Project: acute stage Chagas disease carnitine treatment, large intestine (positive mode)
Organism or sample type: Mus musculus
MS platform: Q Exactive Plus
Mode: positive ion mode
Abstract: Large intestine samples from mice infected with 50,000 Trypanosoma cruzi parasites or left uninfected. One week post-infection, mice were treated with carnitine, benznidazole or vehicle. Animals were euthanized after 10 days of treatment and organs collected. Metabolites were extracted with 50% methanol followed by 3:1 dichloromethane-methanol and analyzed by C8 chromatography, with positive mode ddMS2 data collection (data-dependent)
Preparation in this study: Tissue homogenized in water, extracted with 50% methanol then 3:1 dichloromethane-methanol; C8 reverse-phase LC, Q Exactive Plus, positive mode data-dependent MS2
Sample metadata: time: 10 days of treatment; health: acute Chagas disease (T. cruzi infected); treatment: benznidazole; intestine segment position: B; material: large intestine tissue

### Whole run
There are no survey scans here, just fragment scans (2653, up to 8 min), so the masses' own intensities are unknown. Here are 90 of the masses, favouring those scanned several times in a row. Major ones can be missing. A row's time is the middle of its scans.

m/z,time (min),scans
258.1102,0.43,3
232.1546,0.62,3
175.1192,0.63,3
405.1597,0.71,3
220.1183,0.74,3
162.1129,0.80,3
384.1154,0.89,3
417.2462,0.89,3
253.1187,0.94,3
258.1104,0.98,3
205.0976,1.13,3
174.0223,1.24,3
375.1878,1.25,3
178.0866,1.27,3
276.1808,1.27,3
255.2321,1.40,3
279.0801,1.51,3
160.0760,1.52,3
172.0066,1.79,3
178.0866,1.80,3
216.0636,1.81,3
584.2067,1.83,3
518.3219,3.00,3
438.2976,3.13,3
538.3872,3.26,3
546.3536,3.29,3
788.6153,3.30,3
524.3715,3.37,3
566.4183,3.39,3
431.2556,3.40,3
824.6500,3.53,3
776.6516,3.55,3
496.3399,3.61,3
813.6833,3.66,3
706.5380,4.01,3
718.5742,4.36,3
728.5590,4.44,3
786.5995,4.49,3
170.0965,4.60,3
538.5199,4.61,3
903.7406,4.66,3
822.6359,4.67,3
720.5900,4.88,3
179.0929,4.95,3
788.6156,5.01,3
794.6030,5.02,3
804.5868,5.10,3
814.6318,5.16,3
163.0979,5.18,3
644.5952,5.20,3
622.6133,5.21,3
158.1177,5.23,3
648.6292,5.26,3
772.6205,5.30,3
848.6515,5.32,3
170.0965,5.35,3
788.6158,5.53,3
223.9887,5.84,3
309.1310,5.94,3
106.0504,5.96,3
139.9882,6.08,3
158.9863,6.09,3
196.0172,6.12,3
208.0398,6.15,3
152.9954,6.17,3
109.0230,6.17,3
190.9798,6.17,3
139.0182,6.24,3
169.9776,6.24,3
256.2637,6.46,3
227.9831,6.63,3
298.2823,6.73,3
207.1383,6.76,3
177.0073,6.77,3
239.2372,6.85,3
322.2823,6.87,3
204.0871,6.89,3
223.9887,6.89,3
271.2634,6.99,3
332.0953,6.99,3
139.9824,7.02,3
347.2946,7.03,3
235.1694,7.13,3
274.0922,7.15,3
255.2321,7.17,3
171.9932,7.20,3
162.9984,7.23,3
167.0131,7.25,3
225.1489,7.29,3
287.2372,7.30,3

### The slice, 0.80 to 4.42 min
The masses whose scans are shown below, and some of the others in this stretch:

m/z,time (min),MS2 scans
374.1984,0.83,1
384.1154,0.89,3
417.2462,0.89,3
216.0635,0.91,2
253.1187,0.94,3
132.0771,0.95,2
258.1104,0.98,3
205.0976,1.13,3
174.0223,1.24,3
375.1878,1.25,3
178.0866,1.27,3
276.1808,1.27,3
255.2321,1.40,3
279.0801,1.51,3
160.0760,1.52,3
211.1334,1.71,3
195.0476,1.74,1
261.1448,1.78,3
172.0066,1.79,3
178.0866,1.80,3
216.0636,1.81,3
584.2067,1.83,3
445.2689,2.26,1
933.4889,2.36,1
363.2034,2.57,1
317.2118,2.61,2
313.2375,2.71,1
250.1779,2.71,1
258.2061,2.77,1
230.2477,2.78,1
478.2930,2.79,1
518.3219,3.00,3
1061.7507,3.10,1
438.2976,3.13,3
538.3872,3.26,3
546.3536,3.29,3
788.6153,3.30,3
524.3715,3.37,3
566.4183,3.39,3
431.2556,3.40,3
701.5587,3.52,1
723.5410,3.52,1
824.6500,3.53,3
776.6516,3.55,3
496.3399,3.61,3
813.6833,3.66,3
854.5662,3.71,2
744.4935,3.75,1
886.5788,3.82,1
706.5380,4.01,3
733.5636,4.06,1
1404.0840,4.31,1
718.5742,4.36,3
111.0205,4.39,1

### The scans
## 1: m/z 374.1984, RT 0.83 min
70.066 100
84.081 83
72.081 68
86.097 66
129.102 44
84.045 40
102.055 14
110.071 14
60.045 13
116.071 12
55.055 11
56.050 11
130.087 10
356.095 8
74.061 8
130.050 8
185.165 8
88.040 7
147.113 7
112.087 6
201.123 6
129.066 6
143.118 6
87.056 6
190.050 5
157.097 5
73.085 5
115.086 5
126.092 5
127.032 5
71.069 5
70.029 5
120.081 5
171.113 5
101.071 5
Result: By mass alone: 147.113 C6H15N2O2+, 130.087 C6H12NO2+, 130.050 C5H8NO3+, 129.066 C5H9N2O2+, 116.071 C5H10NO2+, 112.087 C5H10N3+, 110.071 C5H8N3+, 102.055 C4H8NO2+, 88.040 C3H6NO2+, 87.056 C3H7N2O+, 86.097 C5H12N+, 84.081 C5H10N+, 84.045 C4H6NO+, 74.061 C3H8NO+, 72.081 C4H10N+, 70.066 C4H8N+, 60.045 C2H6NO+, 56.050 C3H6N+, 55.055 C4H7+. Commonly read as 86.097 (leucine or isoleucine immonium), 84.081 (lysine or pipecolate immonium), 84.045 (glutamate or glutamine fragment), though other structures fit. No formula scored well. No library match.

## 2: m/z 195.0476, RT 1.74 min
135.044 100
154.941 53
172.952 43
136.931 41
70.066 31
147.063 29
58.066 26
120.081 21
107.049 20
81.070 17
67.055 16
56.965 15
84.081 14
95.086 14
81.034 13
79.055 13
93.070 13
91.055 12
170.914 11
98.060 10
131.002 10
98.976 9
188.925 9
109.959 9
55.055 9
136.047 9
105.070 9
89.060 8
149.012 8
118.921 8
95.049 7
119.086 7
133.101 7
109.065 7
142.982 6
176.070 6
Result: By mass alone: 119.086 C9H11+, 109.065 C7H9O+, 107.049 C7H7O+, 105.070 C8H9+, 95.049 C6H7O+, 93.070 C7H9+, 91.055 C7H7+, 81.070 C6H9+, 81.034 C5H5O+, 79.055 C6H7+, 67.055 C5H7+, 55.055 C4H7+. No formula scored well. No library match.

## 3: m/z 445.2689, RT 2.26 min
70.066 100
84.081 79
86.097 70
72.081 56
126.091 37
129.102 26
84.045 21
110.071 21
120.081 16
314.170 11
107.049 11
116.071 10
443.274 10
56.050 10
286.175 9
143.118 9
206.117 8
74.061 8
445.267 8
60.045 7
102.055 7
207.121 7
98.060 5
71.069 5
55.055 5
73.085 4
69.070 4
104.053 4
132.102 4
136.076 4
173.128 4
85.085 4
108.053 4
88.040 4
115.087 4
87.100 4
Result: Ion C20H37N4O7+, likely [M+H]+ of C20H36N4O7; structure open. Confidence 0.85.
Peaks: 445.267 precursor; 314.170 C14H24N3O5+ loss of C6H13NO2; 286.175 C13H24N3O4+ loss of C7H13NO3; 143.118 C7H15N2O+; 136.076 C8H10NO+; 132.102 C6H14NO2+; 129.102 C6H13N2O+; 126.091 C7H12NO+; 120.081 C8H10N+; 116.071 C5H10NO2+; 110.071 C5H8N3+; 107.049 C7H7O+; 102.055 C4H8NO2+; 98.060 C5H8NO+; 86.097 C5H12N+; 84.081 C5H10N+; 84.045 C4H6NO+; 74.061 C3H8NO+; 72.081 C4H10N+; 70.066 C4H8N+; 69.070 C5H9+; 60.045 C2H6NO+; 56.050 C3H6N+; 55.055 C4H7+
Possible structures for C20H36N4O7 [M+H]+ (probability): CCC(C)C(NC(=O)C(C)NC(=O)C(CCC(=O)O)NC(=O)C(N)CC(C)C)C(=O)O (in silico) 10%; other 90%

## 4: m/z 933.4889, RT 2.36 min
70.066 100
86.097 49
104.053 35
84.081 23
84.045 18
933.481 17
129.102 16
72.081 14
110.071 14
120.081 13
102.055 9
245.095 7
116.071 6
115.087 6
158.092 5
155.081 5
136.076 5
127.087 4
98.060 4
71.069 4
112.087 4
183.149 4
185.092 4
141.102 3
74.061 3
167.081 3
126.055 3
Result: By mass alone: 158.092 C6H12N3O2+, 120.081 C8H10N+, 116.071 C5H10NO2+, 115.087 C5H11N2O+, 110.071 C5H8N3+, 102.055 C4H8NO2+, 86.097 C5H12N+, 84.081 C5H10N+, 84.045 C4H6NO+, 72.081 C4H10N+, 70.066 C4H8N+. Commonly read as 86.097 (leucine or isoleucine immonium), 84.081 (lysine or pipecolate immonium), 84.045 (glutamate or glutamine fragment), though other structures fit. No formula scored well. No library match.

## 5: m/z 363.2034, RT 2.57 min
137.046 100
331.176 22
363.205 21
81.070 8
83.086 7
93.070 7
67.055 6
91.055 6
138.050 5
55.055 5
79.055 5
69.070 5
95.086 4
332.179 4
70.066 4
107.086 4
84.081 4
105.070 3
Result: By mass alone: 93.070 C7H9+, 91.055 C7H7+, 83.086 C6H11+, 81.070 C6H9+, 67.055 C5H7+. Ranked ion formulas (unconfirmed): C18H27N4O4+, score 0.09. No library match.

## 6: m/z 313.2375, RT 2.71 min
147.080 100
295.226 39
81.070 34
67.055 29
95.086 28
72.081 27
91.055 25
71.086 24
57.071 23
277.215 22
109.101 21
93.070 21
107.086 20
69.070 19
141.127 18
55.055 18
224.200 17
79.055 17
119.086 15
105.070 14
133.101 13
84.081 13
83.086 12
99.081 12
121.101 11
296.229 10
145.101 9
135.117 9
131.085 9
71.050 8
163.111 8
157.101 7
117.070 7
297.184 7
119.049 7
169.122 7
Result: Best formula C18H32O4 as [M+H]+; not identified further.
Peaks: 295.226 C18H31O3+ loss of H2O; 277.215 C18H29O2+ loss of 2 H2O; 169.122 C10H17O2+ loss of C8H16O2; 163.111 C11H15O+; 157.101 C12H13+; 147.080 C10H11O+; 145.101 C11H13+; 141.127 C9H17O+ loss of C9H16O3; 135.117 C10H15+ loss of C8H18O4; 133.101 C10H13+; 131.085 C10H11+; 121.101 C9H13+ loss of C9H20O4; 119.086 C9H11+; 119.049 C8H7O+; 117.070 C9H9+; 109.101 C8H13+; 107.086 C8H11+; 105.070 C8H9+; 99.081 C6H11O+; 95.086 C7H11+; 93.070 C7H9+; 91.055 C7H7+; 83.086 C6H11+; 81.070 C6H9+; 79.055 C6H7+; 71.086 C5H11+; 71.050 C4H7O+; 69.070 C5H9+; 67.055 C5H7+; 57.071 C4H9+; 55.055 C4H7+

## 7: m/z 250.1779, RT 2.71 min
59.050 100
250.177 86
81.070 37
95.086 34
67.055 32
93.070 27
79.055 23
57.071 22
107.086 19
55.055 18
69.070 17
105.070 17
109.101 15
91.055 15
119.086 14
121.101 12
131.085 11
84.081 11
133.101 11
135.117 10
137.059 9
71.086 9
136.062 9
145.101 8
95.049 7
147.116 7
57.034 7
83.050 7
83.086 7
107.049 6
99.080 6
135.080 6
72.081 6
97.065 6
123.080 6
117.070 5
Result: The ion is C13H25NNaO2+. Another ion of the same compound would help confirm this. Confidence 0.97.
Peaks: 250.177 precursor; 147.116 C11H15+; 145.101 C11H13+; 135.117 C10H15+; 135.080 C9H11O+; 133.101 C10H13+; 131.085 C10H11+; 123.080 C8H11O+; 121.101 C9H13+; 119.086 C9H11+; 117.070 C9H9+; 109.101 C8H13+ loss of C5H12NNaO2; 107.086 C8H11+; 107.049 C7H7O+; 105.070 C8H9+; 99.080 C6H11O+ loss of C7H14NNaO; 97.065 C6H9O+ loss of C7H16NNaO; 95.086 C7H11+ loss of C6H14NNaO2; 95.049 C6H7O+; 93.070 C7H9+; 91.055 C7H7+; 84.081 C5H10N+ loss of C8H15NaO2; 83.086 C6H11+ loss of C7H14NNaO2; 83.050 C5H7O+ loss of C8H18NNaO; 81.070 C6H9+ loss of C7H16NNaO2; 79.055 C6H7+; 72.081 C4H10N+ loss of C9H15NaO2; 71.086 C5H11+ loss of C8H14NNaO2; 69.070 C5H9+ loss of C8H16NNaO2; 67.055 C5H7+ loss of C8H18NNaO2; 59.050 C3H7O+ loss of C10H18NNaO; 57.071 C4H9+ loss of C9H16NNaO2; 57.034 C3H5O+ loss of C10H20NNaO; 55.055 C4H7+ loss of C9H18NNaO2

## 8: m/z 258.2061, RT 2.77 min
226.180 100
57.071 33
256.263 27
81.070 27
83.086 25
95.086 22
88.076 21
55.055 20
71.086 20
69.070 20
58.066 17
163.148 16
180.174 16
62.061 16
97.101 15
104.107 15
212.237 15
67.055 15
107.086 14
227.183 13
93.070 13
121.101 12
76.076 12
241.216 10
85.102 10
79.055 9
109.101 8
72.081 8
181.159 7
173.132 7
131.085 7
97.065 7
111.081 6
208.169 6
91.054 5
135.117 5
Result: The ion is C14H28NO3+. Confidence 0.99.
Peaks: 226.180 C13H24NO2+ loss of CH4O; 208.169 C13H22NO+; 181.159 C12H21O+ loss of C2H7NO2; 180.174 C12H22N+ loss of C2H6O3; 173.132 C13H17+; 163.148 C12H19+; 135.117 C10H15+; 131.085 C10H11+; 121.101 C9H13+; 111.081 C7H11O+ loss of C7H17NO2; 109.101 C8H13+ loss of C6H15NO3; 107.086 C8H11+; 104.107 C5H14NO+ loss of C9H14O2; 97.101 C7H13+ loss of C7H15NO3; 97.065 C6H9O+ loss of C8H19NO2; 95.086 C7H11+ loss of C7H17NO3; 93.070 C7H9+; 91.054 C7H7+; 88.076 C4H10NO+ loss of C10H18O2; 85.102 C6H13+ loss of C8H15NO3; 83.086 C6H11+ loss of C8H17NO3; 81.070 C6H9+ loss of C8H19NO3; 79.055 C6H7+; 76.076 C3H10NO+ loss of C11H18O2; 72.081 C4H10N+ loss of C10H18O3; 71.086 C5H11+ loss of C9H17NO3; 69.070 C5H9+ loss of C9H19NO3; 67.055 C5H7+ loss of C9H21NO3; 62.061 C2H8NO+ loss of C12H20O2; 58.066 C3H8N+; 57.071 C4H9+; 55.055 C4H7+
Possible structures for C14H27NO3 [M+H]+ (probability): N-Lauroylglycine, CCCCCCCCCCCC(=O)NCC(=O)O 8%; 14-amino-14-oxotetradecanoic acid, NC(=O)CCCCCCCCCCCCC(=O)O (in silico) 4%; other 88%

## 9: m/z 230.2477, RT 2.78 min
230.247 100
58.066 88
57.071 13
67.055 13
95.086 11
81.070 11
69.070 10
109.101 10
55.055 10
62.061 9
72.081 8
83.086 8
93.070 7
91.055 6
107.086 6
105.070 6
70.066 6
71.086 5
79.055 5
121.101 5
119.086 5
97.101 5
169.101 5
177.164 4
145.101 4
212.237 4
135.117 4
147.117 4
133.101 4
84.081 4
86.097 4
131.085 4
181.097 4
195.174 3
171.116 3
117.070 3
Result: The ion is C14H32NO+. Confidence 1.00.
Peaks: 230.247 precursor; 212.237 C14H30N+ loss of H2O; 109.101 C8H13+; 97.101 C7H13+; 95.086 C7H11+; 83.086 C6H11+; 81.070 C6H9+; 71.086 C5H11+ loss of C9H21NO; 69.070 C5H9+; 67.055 C5H7+; 57.071 C4H9+ loss of C10H23NO; 55.055 C4H7+

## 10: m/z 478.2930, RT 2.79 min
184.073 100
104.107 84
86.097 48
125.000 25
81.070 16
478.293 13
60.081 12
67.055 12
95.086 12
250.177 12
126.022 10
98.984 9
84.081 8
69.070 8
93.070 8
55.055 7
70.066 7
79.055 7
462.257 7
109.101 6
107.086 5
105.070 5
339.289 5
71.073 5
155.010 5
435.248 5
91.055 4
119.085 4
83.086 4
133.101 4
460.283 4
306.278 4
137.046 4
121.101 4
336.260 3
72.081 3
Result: [M+H]+ of LPC 15:2, C23H44NO7P (rule-based lipid annotation). Double-bond position and branching are not determined.
Peaks: 478.293 precursor; 339.289 C21H39O3+ loss of C2H6NO4P; 184.073 C5H15NO4P+; 155.010 C3H8O5P+; 125.000 C2H6O4P+; 119.085 C9H11+; 109.101 C8H13+; 107.086 C8H11+; 105.070 C8H9+; 104.107 C5H14NO+; 98.984 H4O4P+; 95.086 C7H11+; 93.070 C7H9+; 91.055 C7H7+; 86.097 C5H12N+; 84.081 C5H10N+; 81.070 C6H9+; 79.055 C6H7+; 70.066 C4H8N+; 69.070 C5H9+; 67.055 C5H7+; 60.081 C3H10N+; 55.055 C4H7+

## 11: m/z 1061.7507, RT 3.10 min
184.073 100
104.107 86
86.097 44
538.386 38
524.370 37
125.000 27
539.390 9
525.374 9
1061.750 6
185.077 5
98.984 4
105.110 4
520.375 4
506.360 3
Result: By mass alone: 104.107 C5H14NO+, 86.097 C5H12N+. Commonly read as 104.107 (choline), though other structures fit. No formula scored well. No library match.

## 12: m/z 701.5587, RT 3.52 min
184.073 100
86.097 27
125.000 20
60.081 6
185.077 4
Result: SM 34:2;O2, C39H77N2O6P, [M+H]+; sphingomyelin by its class-specific fragments.
Peaks: 184.073 C5H15NO4P+; 125.000 C2H6O4P+; 86.097 C5H12N+; 60.081 C3H10N+

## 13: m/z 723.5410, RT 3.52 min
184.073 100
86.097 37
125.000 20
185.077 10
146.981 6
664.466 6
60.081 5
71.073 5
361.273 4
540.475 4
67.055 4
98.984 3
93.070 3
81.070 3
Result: Appears at about the same time as scan 12, and the two masses fit one molecule, C39H77N2O6P, as [M+H]+ there and [M+Na]+ here. So this ion is probably C39H77N2NaO6P+.
Peaks: 664.466 C36H68NNaO6P+ loss of C3H9N; 540.475 C34H63NNaO2+ loss of C5H14NO4P; 146.981 C2H5NaO4P+; 86.097 C5H12N+; 60.081 C3H10N+

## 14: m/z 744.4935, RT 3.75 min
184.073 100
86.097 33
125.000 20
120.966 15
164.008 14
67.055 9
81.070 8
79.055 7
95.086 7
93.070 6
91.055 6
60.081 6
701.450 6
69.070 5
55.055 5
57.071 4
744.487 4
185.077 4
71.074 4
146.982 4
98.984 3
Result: Tentative composition C41H72NNaO7P+. Confidence 0.54.
Peaks: 744.487 precursor; 701.450 C39H67NaO7P+ loss of C2H5N; 164.008 C2H8NNaO4P+; 95.086 C7H11+; 93.070 C7H9+; 91.055 C7H7+; 86.097 C5H12N+; 81.070 C6H9+; 79.055 C6H7+; 69.070 C5H9+; 67.055 C5H7+; 60.081 C3H10N+; 57.071 C4H9+; 55.055 C4H7+

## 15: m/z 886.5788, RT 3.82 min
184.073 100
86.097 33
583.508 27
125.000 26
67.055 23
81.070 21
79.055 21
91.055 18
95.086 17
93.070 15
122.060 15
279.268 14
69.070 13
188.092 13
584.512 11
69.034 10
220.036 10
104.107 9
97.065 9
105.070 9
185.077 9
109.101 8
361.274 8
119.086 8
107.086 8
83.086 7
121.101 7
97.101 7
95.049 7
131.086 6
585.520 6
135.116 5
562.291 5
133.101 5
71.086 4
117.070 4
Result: Tentative composition C47H85NO12P+. Another ion of the same compound would help confirm this. Confidence 0.74.
Peaks: 583.508 C39H67O3+; 361.274 C23H37O3+; 279.268 C19H35O+; 220.036 C7H11NO5P+; 188.092 C8H14NO4+; 184.073 C5H15NO4P+; 135.116 C10H15+; 133.101 C10H13+; 131.086 C10H11+; 125.000 C2H6O4P+; 122.060 C7H8NO+; 121.101 C9H13+; 119.086 C9H11+; 117.070 C9H9+; 109.101 C8H13+; 107.086 C8H11+; 105.070 C8H9+; 104.107 C5H14NO+; 97.101 C7H13+; 97.065 C6H9O+; 95.086 C7H11+; 95.049 C6H7O+; 93.070 C7H9+; 91.055 C7H7+; 86.097 C5H12N+; 83.086 C6H11+; 81.070 C6H9+; 79.055 C6H7+; 71.086 C5H11+; 69.070 C5H9+; 69.034 C4H5O+; 67.055 C5H7+

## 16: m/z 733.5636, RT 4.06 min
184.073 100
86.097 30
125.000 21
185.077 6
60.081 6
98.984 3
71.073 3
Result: By mass alone: 86.097 C5H12N+, 60.081 C3H10N+. No formula scored well. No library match.

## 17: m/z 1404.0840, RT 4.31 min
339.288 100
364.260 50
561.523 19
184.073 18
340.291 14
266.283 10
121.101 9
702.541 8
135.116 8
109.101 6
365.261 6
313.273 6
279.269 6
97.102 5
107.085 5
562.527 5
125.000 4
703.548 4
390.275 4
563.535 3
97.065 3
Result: Probably PE O-34:2, C39H76NO7P, as [2M+H]+. Another ion of the same compound would help confirm this. Confidence 0.77.
Peaks: 364.260 C18H39NO4P+; 339.288 C21H39O3+; 279.269 C19H35O+; 184.073 C5H15NO4P+; 135.116 C10H15+; 121.101 C9H13+; 109.101 C8H13+; 107.085 C8H11+; 97.102 C7H13+

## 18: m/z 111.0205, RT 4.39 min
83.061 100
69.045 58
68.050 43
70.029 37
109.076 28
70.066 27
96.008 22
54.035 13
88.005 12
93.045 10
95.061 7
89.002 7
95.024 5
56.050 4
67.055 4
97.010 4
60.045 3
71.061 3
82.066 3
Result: By mass alone: 96.008 C4H2NO2+, 95.024 C4H3N2O+. No formula scored well. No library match.

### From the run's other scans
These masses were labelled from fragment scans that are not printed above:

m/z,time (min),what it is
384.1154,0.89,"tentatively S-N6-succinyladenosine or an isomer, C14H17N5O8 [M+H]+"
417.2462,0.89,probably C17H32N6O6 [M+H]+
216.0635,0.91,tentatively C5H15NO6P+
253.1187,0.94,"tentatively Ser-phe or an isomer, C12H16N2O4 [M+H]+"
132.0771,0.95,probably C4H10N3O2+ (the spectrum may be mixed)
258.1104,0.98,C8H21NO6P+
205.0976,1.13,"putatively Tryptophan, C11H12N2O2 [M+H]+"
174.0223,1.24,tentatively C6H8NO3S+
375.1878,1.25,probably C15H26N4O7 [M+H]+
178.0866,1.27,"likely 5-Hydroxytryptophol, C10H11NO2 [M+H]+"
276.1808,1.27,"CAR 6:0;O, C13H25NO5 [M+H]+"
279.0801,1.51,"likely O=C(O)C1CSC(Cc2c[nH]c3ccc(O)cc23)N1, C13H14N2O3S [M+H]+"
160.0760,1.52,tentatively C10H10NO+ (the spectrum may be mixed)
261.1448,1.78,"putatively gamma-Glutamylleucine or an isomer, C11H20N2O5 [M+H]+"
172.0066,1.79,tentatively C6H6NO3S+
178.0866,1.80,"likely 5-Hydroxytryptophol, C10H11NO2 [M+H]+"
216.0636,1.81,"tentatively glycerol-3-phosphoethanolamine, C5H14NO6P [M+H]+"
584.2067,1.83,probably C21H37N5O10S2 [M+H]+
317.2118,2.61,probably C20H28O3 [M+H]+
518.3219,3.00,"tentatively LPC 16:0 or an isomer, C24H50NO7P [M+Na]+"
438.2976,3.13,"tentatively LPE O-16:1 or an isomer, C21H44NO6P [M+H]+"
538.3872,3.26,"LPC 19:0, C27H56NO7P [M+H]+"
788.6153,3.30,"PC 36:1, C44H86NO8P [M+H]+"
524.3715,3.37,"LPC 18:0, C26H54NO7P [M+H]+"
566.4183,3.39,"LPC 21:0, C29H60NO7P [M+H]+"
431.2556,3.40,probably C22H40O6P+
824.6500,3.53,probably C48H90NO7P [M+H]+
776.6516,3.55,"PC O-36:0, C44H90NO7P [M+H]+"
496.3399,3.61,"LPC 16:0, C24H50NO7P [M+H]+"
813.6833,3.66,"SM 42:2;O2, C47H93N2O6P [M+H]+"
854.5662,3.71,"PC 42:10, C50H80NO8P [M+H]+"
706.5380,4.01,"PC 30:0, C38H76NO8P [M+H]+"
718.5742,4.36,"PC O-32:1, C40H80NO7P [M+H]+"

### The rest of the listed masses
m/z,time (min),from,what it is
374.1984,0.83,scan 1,no label
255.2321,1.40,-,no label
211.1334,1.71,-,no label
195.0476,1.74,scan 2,no label
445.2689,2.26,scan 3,probably C20H36N4O7 [M+H]+
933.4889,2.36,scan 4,no label
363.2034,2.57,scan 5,no label
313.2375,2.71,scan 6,probably C18H32O4 [M+H]+
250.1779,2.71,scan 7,probably C13H25NNaO2+
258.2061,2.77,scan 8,C14H28NO3+
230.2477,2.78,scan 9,C14H32NO+
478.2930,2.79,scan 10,"LPC 15:2, C23H44NO7P [M+H]+"
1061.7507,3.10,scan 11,no label
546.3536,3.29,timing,probably [M+Na]+ of the molecule that gives 524.3715 (LPC 18:0)
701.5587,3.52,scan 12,"SM 34:2;O2, C39H77N2O6P [M+H]+"
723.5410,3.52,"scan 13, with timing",probably [M+Na]+ of the molecule that gives 701.5587 (SM 34:2;O2)
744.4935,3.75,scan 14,tentatively C41H72NNaO7P+
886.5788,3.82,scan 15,tentatively C47H85NO12P+
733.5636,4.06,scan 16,no label
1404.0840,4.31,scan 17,"likely PE O-34:2, C39H76NO7P [2M+H]+"
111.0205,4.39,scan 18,no label

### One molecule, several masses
- At 3.37 min, 2 masses probably come from one molecule, LPC 18:0 (C26H54NO7P): 524.3715 [M+H]+ and 546.3536 [M+Na]+.
- At 3.52 min, 2 masses probably come from one molecule, SM 34:2;O2 (C39H77N2O6P): 701.5587 [M+H]+ and 723.5410 [M+Na]+.